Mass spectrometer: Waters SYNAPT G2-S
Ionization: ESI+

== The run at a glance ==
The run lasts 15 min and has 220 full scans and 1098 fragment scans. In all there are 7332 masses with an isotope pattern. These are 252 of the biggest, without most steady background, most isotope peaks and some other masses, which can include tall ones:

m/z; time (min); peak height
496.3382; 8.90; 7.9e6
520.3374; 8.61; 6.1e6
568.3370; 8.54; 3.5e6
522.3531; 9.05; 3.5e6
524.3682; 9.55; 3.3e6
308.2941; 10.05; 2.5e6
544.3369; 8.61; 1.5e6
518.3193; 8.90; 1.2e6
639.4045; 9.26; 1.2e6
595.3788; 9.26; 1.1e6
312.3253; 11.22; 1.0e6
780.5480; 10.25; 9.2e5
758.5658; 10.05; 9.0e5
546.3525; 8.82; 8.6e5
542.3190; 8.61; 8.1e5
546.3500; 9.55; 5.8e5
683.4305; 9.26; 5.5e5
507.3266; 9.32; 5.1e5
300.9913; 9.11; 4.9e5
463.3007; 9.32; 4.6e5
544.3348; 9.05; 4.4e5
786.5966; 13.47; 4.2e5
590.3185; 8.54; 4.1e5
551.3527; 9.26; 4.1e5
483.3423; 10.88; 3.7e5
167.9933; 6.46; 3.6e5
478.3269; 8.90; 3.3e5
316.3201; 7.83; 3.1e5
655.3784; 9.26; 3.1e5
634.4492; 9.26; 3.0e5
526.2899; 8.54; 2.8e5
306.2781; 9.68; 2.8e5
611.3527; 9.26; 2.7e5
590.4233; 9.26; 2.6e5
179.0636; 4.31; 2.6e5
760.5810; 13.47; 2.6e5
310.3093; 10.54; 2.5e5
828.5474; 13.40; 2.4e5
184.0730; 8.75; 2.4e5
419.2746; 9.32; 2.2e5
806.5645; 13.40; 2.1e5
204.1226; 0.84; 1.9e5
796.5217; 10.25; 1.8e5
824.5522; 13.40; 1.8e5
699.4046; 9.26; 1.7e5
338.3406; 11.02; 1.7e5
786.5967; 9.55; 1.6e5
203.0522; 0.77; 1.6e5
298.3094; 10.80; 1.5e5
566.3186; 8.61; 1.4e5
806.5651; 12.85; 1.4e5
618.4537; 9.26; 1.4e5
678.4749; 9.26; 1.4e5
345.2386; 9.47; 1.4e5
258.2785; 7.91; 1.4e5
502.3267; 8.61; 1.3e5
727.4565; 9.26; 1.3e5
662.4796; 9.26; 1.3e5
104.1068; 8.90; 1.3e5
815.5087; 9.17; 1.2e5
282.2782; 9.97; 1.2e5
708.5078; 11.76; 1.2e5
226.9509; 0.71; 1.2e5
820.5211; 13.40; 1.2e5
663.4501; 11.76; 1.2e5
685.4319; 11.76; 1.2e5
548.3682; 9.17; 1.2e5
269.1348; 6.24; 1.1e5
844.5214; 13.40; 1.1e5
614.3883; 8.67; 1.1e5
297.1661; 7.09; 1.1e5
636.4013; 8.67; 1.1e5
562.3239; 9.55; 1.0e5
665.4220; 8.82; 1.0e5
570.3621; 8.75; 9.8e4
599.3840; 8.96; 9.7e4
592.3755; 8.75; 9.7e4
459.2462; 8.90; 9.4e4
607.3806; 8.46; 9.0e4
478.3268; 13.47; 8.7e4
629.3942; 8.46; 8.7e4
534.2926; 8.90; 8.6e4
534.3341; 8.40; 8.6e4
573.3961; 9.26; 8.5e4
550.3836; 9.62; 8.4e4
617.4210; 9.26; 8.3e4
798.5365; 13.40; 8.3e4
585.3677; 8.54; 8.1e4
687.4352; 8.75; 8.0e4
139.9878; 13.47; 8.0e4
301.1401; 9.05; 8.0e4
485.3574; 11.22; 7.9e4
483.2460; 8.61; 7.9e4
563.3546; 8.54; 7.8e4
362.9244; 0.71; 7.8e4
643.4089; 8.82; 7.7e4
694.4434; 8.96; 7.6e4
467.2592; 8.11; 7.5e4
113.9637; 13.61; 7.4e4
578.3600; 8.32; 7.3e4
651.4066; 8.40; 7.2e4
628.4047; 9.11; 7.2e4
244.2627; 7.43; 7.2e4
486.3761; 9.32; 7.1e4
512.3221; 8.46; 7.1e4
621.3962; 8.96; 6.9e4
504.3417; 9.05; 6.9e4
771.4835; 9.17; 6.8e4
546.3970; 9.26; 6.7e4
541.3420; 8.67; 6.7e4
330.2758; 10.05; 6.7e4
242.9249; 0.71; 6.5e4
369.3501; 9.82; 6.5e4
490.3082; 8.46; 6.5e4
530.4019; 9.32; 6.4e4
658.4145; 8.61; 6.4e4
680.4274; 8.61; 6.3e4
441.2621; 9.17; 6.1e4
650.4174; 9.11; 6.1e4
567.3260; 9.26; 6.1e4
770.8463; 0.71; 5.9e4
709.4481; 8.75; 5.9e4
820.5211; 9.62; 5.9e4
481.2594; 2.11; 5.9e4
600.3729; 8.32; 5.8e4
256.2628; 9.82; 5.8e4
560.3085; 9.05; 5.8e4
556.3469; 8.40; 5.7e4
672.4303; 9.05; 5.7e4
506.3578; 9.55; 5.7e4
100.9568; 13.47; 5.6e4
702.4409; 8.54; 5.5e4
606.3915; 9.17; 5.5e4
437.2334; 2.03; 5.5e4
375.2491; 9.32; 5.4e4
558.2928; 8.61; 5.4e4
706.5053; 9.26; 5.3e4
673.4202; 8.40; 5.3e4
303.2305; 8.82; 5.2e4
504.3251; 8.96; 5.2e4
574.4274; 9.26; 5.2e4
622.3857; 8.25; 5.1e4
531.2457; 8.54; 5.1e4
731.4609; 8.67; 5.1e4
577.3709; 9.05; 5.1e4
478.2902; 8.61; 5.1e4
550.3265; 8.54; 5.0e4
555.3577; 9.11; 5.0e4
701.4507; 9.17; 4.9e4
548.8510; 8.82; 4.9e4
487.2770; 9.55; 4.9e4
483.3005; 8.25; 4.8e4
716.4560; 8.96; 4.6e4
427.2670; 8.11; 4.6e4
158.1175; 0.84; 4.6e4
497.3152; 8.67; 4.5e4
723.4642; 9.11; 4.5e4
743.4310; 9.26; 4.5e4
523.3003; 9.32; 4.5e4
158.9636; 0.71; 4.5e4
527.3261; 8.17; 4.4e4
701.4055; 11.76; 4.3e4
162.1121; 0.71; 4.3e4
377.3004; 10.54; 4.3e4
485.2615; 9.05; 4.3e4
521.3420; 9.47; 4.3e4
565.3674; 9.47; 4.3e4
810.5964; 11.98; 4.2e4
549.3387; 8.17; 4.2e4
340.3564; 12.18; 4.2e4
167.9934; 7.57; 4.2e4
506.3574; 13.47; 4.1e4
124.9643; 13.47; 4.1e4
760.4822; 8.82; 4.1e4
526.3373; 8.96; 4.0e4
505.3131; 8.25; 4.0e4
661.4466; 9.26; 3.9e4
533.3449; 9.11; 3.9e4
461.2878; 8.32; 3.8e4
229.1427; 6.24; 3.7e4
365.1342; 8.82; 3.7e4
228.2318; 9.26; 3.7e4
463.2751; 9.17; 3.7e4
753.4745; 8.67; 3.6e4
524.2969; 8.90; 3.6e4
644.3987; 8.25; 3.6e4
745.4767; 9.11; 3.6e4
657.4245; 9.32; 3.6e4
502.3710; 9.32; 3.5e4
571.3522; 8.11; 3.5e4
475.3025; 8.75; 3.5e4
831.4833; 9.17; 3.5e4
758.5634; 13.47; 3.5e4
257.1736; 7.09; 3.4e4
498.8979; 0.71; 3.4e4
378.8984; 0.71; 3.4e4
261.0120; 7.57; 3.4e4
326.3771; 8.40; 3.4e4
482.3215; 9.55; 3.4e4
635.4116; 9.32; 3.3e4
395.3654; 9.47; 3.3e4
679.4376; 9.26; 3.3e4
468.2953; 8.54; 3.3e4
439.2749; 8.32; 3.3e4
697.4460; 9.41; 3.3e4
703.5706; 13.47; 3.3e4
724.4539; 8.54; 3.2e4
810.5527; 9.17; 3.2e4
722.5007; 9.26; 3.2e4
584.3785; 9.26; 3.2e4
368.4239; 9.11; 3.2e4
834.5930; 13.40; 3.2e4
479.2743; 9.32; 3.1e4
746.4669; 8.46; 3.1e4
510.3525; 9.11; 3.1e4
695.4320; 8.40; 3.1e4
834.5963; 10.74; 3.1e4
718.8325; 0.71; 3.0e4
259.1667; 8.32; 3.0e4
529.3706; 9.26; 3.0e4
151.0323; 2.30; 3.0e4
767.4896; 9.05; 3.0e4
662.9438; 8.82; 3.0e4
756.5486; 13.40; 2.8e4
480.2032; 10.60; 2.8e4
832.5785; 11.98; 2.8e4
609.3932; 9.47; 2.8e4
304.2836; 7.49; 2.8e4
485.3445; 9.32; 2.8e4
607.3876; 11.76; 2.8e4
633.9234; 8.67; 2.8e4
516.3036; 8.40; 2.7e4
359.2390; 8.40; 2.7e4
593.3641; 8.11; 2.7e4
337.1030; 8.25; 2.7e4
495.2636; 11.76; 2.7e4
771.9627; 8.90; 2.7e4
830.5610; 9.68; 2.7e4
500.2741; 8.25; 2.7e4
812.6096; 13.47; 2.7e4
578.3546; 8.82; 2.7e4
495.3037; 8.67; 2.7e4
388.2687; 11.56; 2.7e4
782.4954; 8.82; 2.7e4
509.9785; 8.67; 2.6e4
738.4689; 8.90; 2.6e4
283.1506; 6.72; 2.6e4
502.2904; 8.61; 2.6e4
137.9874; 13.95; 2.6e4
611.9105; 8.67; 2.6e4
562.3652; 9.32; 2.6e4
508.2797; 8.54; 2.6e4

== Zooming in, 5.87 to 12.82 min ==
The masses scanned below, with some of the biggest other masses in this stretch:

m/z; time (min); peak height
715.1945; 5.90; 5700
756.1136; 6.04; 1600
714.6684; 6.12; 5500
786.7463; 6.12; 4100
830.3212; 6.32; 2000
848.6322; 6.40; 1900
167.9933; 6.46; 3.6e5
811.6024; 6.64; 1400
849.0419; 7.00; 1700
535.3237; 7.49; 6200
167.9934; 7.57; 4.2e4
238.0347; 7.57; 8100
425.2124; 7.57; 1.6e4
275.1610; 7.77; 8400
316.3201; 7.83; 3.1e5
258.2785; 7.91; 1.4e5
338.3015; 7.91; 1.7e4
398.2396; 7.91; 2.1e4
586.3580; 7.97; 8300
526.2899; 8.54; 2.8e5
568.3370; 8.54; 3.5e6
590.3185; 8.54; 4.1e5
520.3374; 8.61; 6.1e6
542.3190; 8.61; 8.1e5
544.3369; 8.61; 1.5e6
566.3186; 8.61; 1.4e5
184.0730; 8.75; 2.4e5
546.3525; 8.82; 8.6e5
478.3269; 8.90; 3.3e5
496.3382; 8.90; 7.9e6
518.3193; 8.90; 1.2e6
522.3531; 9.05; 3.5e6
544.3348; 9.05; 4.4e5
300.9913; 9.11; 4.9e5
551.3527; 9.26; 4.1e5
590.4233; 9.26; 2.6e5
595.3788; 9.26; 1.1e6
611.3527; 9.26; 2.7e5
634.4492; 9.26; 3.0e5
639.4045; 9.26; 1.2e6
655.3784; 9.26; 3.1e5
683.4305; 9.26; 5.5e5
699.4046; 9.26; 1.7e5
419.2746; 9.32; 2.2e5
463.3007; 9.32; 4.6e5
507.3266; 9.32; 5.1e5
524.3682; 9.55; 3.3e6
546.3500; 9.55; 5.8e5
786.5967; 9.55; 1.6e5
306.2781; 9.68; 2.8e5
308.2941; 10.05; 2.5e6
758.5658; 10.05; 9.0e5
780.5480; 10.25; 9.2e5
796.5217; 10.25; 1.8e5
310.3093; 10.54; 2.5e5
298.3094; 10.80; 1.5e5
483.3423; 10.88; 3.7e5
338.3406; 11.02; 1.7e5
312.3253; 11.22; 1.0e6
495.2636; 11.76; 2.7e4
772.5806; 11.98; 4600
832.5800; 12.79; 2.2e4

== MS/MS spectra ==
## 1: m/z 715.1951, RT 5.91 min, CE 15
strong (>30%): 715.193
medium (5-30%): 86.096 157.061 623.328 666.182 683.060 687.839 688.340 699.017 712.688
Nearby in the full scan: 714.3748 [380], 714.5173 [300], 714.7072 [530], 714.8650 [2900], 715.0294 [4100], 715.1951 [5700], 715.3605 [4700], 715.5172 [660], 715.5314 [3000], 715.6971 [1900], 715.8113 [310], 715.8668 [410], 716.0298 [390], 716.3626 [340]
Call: No annotation. The spectrum may be mixed.

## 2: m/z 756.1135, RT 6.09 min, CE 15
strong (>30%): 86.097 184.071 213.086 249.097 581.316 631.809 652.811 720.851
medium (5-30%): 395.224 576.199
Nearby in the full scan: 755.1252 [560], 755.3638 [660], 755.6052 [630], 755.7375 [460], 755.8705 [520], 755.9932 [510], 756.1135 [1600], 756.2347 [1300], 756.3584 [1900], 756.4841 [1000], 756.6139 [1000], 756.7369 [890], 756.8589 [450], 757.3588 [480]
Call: No confident match or formula. The spectrum may be mixed.

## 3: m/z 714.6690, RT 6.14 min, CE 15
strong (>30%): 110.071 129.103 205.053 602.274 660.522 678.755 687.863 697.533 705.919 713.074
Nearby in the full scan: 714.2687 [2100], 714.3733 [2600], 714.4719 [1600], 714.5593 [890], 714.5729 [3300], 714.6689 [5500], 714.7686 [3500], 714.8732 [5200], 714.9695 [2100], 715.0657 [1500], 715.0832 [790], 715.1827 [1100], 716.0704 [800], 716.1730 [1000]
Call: Unassigned. The spectrum may be mixed.

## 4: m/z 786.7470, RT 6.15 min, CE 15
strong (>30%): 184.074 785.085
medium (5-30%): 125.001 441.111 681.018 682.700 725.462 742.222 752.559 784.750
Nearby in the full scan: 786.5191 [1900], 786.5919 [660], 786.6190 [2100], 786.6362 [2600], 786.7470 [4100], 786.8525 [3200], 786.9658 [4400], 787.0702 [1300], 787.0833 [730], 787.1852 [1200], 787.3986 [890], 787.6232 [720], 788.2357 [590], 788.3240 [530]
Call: Not annotated. The spectrum may be mixed.

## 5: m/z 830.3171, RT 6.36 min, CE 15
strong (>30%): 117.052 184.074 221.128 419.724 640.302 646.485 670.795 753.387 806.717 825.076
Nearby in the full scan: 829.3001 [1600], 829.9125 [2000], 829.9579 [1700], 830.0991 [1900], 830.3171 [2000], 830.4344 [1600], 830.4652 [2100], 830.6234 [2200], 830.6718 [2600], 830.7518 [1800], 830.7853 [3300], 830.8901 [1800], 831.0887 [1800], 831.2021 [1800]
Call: Unknown. The spectrum may be mixed.

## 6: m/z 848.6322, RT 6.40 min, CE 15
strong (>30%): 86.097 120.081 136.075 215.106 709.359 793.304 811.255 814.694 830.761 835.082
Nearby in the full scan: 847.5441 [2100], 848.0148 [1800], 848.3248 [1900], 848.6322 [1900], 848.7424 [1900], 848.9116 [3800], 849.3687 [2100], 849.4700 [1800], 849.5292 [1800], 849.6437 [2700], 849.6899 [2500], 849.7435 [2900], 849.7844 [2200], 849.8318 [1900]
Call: Not annotated. The spectrum may be mixed.

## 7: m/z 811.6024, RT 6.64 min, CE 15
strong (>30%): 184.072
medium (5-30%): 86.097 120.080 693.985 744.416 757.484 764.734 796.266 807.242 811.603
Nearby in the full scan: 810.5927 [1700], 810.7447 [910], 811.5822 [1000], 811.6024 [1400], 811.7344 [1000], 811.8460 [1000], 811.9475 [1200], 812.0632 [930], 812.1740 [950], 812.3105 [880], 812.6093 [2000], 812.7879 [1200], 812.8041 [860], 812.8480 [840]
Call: Probably PC 38:4, C46H84NO8P, as [M+H]+. What was isolated is the M+1 isotope of that ion. Estimated probability 0.77. The spectrum may be mixed.

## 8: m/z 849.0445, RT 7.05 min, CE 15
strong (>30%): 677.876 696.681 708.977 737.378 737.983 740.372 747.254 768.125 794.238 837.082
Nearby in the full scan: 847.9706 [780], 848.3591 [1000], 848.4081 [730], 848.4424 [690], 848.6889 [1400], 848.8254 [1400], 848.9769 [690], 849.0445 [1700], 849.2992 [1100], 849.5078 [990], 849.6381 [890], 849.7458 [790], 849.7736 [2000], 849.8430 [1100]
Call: No confident match or formula. The spectrum may be mixed.

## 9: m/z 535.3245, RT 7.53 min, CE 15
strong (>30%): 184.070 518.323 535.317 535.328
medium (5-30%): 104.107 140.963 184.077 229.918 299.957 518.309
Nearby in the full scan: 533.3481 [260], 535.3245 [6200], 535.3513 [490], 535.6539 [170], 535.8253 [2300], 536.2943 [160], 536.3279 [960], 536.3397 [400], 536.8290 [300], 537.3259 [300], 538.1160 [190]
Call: Reads as multiply charged ion. Another ion of the same compound would help confirm this. Estimated probability 0.90.

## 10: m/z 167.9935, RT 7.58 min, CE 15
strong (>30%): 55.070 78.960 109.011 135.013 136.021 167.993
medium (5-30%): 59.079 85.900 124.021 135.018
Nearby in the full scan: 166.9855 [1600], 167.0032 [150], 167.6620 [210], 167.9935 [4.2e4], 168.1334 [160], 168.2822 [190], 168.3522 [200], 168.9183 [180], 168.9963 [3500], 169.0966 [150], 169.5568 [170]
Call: [M+H]+ of C7H5NS2; best candidate, uncertain: 2-Mercaptobenzothiazole, Sc1nc2ccccc2s1. This scan alone may not settle the call. Estimated probability 0.54.
Possible structures for C7H5NS2 [M+H]+ (probability):
  0.54 2-Mercaptobenzothiazole, Sc1nc2ccccc2s1
  0.46 something else
Assigned peaks:
  167.993 C7H6NS2+ precursor
  136.021 C7H6NS+ (loss of S)
  135.013 C7H5NS+•
  124.021 C6H6NS+ (loss of CS)
  109.011 C6H5S+ (loss of CHNS)

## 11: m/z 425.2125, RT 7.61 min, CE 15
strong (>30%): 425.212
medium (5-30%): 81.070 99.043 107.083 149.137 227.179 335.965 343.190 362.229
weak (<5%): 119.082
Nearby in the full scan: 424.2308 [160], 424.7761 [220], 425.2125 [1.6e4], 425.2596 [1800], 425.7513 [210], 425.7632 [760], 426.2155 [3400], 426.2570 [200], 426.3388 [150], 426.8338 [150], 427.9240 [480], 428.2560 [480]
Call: Ion formula probably C20H34NaO8+.

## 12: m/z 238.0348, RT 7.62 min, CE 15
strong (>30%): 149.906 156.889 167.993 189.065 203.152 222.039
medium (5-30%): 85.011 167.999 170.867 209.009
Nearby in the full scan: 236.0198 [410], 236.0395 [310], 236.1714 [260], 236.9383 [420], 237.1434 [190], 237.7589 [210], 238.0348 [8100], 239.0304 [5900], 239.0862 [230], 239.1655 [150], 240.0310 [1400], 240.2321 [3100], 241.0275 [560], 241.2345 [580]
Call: No annotation.

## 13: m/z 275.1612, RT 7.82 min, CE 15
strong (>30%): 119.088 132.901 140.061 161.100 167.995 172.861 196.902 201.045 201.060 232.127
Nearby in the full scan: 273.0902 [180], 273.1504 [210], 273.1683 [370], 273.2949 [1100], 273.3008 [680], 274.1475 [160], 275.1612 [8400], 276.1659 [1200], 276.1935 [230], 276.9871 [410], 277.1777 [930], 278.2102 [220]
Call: No confident match or formula.

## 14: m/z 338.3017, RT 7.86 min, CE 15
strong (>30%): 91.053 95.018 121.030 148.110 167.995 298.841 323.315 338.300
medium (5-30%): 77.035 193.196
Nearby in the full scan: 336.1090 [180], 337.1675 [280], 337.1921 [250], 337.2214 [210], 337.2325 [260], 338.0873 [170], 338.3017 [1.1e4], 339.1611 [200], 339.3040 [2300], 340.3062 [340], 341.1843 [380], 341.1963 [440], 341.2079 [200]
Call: Unassigned.

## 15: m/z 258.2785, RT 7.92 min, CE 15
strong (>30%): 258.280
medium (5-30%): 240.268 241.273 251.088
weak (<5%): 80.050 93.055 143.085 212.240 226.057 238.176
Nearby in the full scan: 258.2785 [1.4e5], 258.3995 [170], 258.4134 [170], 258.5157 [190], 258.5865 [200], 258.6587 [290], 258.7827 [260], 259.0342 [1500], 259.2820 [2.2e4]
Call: Ion formula probably C16H36NO+. This scan alone may not settle the call.

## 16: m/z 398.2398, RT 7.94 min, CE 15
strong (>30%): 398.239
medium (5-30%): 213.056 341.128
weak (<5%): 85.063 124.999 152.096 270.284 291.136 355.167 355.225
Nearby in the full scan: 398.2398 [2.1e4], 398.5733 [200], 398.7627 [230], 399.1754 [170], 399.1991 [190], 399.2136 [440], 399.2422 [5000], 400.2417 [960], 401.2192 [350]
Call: Unknown.

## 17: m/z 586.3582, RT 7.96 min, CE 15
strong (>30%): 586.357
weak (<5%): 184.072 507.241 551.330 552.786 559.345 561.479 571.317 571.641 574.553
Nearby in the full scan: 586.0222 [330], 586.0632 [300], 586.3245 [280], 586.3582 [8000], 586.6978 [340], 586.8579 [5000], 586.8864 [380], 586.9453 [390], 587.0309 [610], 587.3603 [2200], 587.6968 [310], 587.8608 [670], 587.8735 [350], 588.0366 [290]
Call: Reads as multiply charged ion. Another ion of the same compound would help confirm this. Estimated probability 0.90. The spectrum may be mixed.

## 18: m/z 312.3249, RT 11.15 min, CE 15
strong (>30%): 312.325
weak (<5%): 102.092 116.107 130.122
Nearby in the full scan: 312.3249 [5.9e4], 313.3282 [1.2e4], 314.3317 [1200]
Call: The ion is C20H42NO+. Estimated probability 0.95.
Assigned peaks:
  312.325 C20H42NO+ precursor
  130.122 C7H16NO+
  116.107 C6H14NO+
  102.092 C5H12NO+

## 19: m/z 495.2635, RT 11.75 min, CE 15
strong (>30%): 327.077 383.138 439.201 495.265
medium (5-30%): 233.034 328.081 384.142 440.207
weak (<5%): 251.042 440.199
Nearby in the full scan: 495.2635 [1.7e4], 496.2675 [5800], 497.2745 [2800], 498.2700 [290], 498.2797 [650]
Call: [M+H]+ of Tris(tert-butylphenyl) phosphate (C30H39O4P); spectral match. CC(C)(C)c1ccccc1OP(=O)(Oc1ccccc1C(C)(C)C)Oc1ccccc1C(C)(C)C.
Assigned peaks:
  495.265 C30H40O4P+ precursor
  327.077 C18H16O4P+

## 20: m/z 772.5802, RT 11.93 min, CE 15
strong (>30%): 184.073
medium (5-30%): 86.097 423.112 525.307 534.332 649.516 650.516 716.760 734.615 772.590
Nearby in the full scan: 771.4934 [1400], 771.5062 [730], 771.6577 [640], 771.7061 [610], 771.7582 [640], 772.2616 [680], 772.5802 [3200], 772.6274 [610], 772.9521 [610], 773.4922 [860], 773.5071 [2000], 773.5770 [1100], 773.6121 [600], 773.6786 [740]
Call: Ion C43H83NO8P+, likely [M+H]+ of C43H82NO8P; structure open. Estimated probability 0.93.
Assigned peaks:
  772.590 C43H83NO8P+ precursor
  650.516 C42H68NO4+
  649.516 C36H74O7P+
  184.073 C5H15NO4P+
  86.097 C5H12N+

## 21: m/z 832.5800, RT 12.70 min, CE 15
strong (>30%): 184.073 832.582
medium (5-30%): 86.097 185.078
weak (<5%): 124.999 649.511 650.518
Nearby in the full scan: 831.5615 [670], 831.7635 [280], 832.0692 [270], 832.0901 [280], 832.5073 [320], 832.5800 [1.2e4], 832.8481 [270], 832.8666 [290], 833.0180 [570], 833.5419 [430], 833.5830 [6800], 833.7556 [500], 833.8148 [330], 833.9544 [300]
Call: The ion is C46H84NNaO8P+. Another ion of the same compound would help confirm this. Estimated probability 0.96.
Assigned peaks:
  832.582 C46H84NNaO8P+ precursor
  86.097 C5H12N+

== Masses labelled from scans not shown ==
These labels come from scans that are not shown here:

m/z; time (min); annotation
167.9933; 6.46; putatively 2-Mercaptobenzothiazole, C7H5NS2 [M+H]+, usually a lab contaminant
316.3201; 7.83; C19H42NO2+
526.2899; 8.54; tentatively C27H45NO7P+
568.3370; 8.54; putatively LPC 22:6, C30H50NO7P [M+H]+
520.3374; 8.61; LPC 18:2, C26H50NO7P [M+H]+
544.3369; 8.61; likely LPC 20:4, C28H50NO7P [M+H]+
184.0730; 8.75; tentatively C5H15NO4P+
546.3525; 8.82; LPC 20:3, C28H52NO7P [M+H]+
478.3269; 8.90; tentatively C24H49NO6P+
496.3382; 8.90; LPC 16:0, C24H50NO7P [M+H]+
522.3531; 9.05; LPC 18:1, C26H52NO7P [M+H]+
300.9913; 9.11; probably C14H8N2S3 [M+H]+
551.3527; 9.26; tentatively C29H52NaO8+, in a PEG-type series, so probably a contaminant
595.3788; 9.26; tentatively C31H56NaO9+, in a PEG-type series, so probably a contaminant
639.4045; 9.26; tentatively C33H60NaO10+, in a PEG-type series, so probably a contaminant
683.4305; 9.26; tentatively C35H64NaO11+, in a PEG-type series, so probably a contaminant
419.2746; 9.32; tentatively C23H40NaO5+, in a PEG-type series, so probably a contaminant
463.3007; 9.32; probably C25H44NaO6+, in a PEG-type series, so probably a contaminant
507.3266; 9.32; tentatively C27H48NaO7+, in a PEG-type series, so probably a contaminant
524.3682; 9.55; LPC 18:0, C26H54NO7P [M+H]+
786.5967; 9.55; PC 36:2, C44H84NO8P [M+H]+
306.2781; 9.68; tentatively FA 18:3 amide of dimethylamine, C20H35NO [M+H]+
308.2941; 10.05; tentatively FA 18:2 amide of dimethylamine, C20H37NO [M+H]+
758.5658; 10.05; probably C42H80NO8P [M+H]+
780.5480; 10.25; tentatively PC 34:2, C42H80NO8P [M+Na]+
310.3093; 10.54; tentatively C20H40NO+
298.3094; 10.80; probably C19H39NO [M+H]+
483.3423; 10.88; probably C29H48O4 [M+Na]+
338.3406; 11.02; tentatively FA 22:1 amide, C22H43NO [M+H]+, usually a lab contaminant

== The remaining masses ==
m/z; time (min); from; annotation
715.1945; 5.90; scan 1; unknown
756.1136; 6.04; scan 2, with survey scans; probably an isotope peak of 755.7834
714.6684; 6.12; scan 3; unknown
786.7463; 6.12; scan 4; unknown
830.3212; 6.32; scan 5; unknown
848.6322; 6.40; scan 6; unknown
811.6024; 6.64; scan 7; perhaps an isotope peak of C46H85NO8P+
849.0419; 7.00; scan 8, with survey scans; probably an isotope peak of 848.6995
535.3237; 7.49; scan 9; probably a multiply charged ion, in a PEG-type series, so probably a contaminant
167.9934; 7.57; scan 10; tentatively 2-Mercaptobenzothiazole, C7H5NS2 [M+H]+, usually a lab contaminant
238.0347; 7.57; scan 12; unknown
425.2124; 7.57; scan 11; tentatively C20H34NaO8+
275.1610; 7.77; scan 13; unknown
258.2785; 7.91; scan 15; tentatively C16H36NO+
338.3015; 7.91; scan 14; unknown
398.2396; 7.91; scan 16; unknown
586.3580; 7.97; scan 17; probably a multiply charged ion, in a PEG-type series, so probably a contaminant
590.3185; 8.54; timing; probably [M+Na]+ of the molecule that gives 568.3370 (putatively LPC 22:6)
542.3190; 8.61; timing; probably [M+Na]+ of the molecule that gives 520.3374 (LPC 18:2)
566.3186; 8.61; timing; probably [M+Na]+ of the molecule that gives 544.3369 (likely LPC 20:4)
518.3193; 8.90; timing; probably [M+Na]+ of the molecule that gives 496.3382 (LPC 16:0)
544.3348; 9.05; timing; probably [M+Na]+ of the molecule that gives 522.3531 (LPC 18:1)
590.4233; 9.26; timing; probably [M+NH4]+ of the molecule that gives 595.3788 (tentatively C31H56O9), in a PEG-type series, so probably a contaminant
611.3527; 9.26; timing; probably [M+K]+ of the molecule that gives 595.3788 (tentatively C31H56O9), in a PEG-type series, so probably a contaminant
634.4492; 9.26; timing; probably [M+NH4]+ of the molecule that gives 639.4045 (tentatively C33H60O10), in a PEG-type series, so probably a contaminant
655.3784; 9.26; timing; probably [M+K]+ of the molecule that gives 639.4045 (tentatively C33H60O10), in a PEG-type series, so probably a contaminant
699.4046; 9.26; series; likely a PEG-type polymer or detergent, one of a series 44.026 Da apart in neutral mass
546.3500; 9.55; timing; probably [M+Na]+ of the molecule that gives 524.3682 (LPC 18:0)
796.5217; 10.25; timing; probably [M+K]+ of the molecule that gives 780.5480 (tentatively PC 34:2)
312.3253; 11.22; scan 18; C20H42NO+
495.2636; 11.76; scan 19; putatively Tris(tert-butylphenyl) phosphate, C30H39O4P [M+H]+, usually a lab contaminant
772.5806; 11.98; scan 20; probably C43H82NO8P [M+H]+
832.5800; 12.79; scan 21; probably C46H84NNaO8P+

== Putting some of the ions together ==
- At 8.54 min, 2 masses probably come from one molecule, putatively LPC 22:6 (C30H50NO7P): 568.3370 [M+H]+ and 590.3185 [M+Na]+.
- At 8.61 min, 2 masses probably come from one molecule, LPC 18:2 (C26H50NO7P): 520.3374 [M+H]+ and 542.3190 [M+Na]+.
- At 8.61 min, 2 masses probably come from one molecule, likely LPC 20:4 (C28H50NO7P): 544.3369 [M+H]+ and 566.3186 [M+Na]+.
- At 8.90 min, 2 masses probably come from one molecule, LPC 16:0 (C24H50NO7P): 496.3382 [M+H]+ and 518.3193 [M+Na]+.
- At 9.05 min, 2 masses probably come from one molecule, LPC 18:1 (C26H52NO7P): 522.3531 [M+H]+ and 544.3348 [M+Na]+.
- At 9.26 min, 3 masses probably come from one molecule, C33H60O10, in a PEG-type series, so probably a contaminant: 639.4045 [M+Na]+, 634.4492 [M+NH4]+ and 655.3784 [M+K]+.
- At 9.26 min, 3 masses probably come from one molecule, C31H56O9, in a PEG-type series, so probably a contaminant: 595.3788 [M+Na]+, 590.4233 [M+NH4]+ and 611.3527 [M+K]+.
- At 9.55 min, 2 masses probably come from one molecule, LPC 18:0 (C26H54NO7P): 524.3682 [M+H]+ and 546.3500 [M+Na]+.
- At 10.25 min, 2 masses probably come from one molecule, tentatively PC 34:2 (C42H80NO8P): 780.5480 [M+Na]+ and 796.5217 [M+K]+.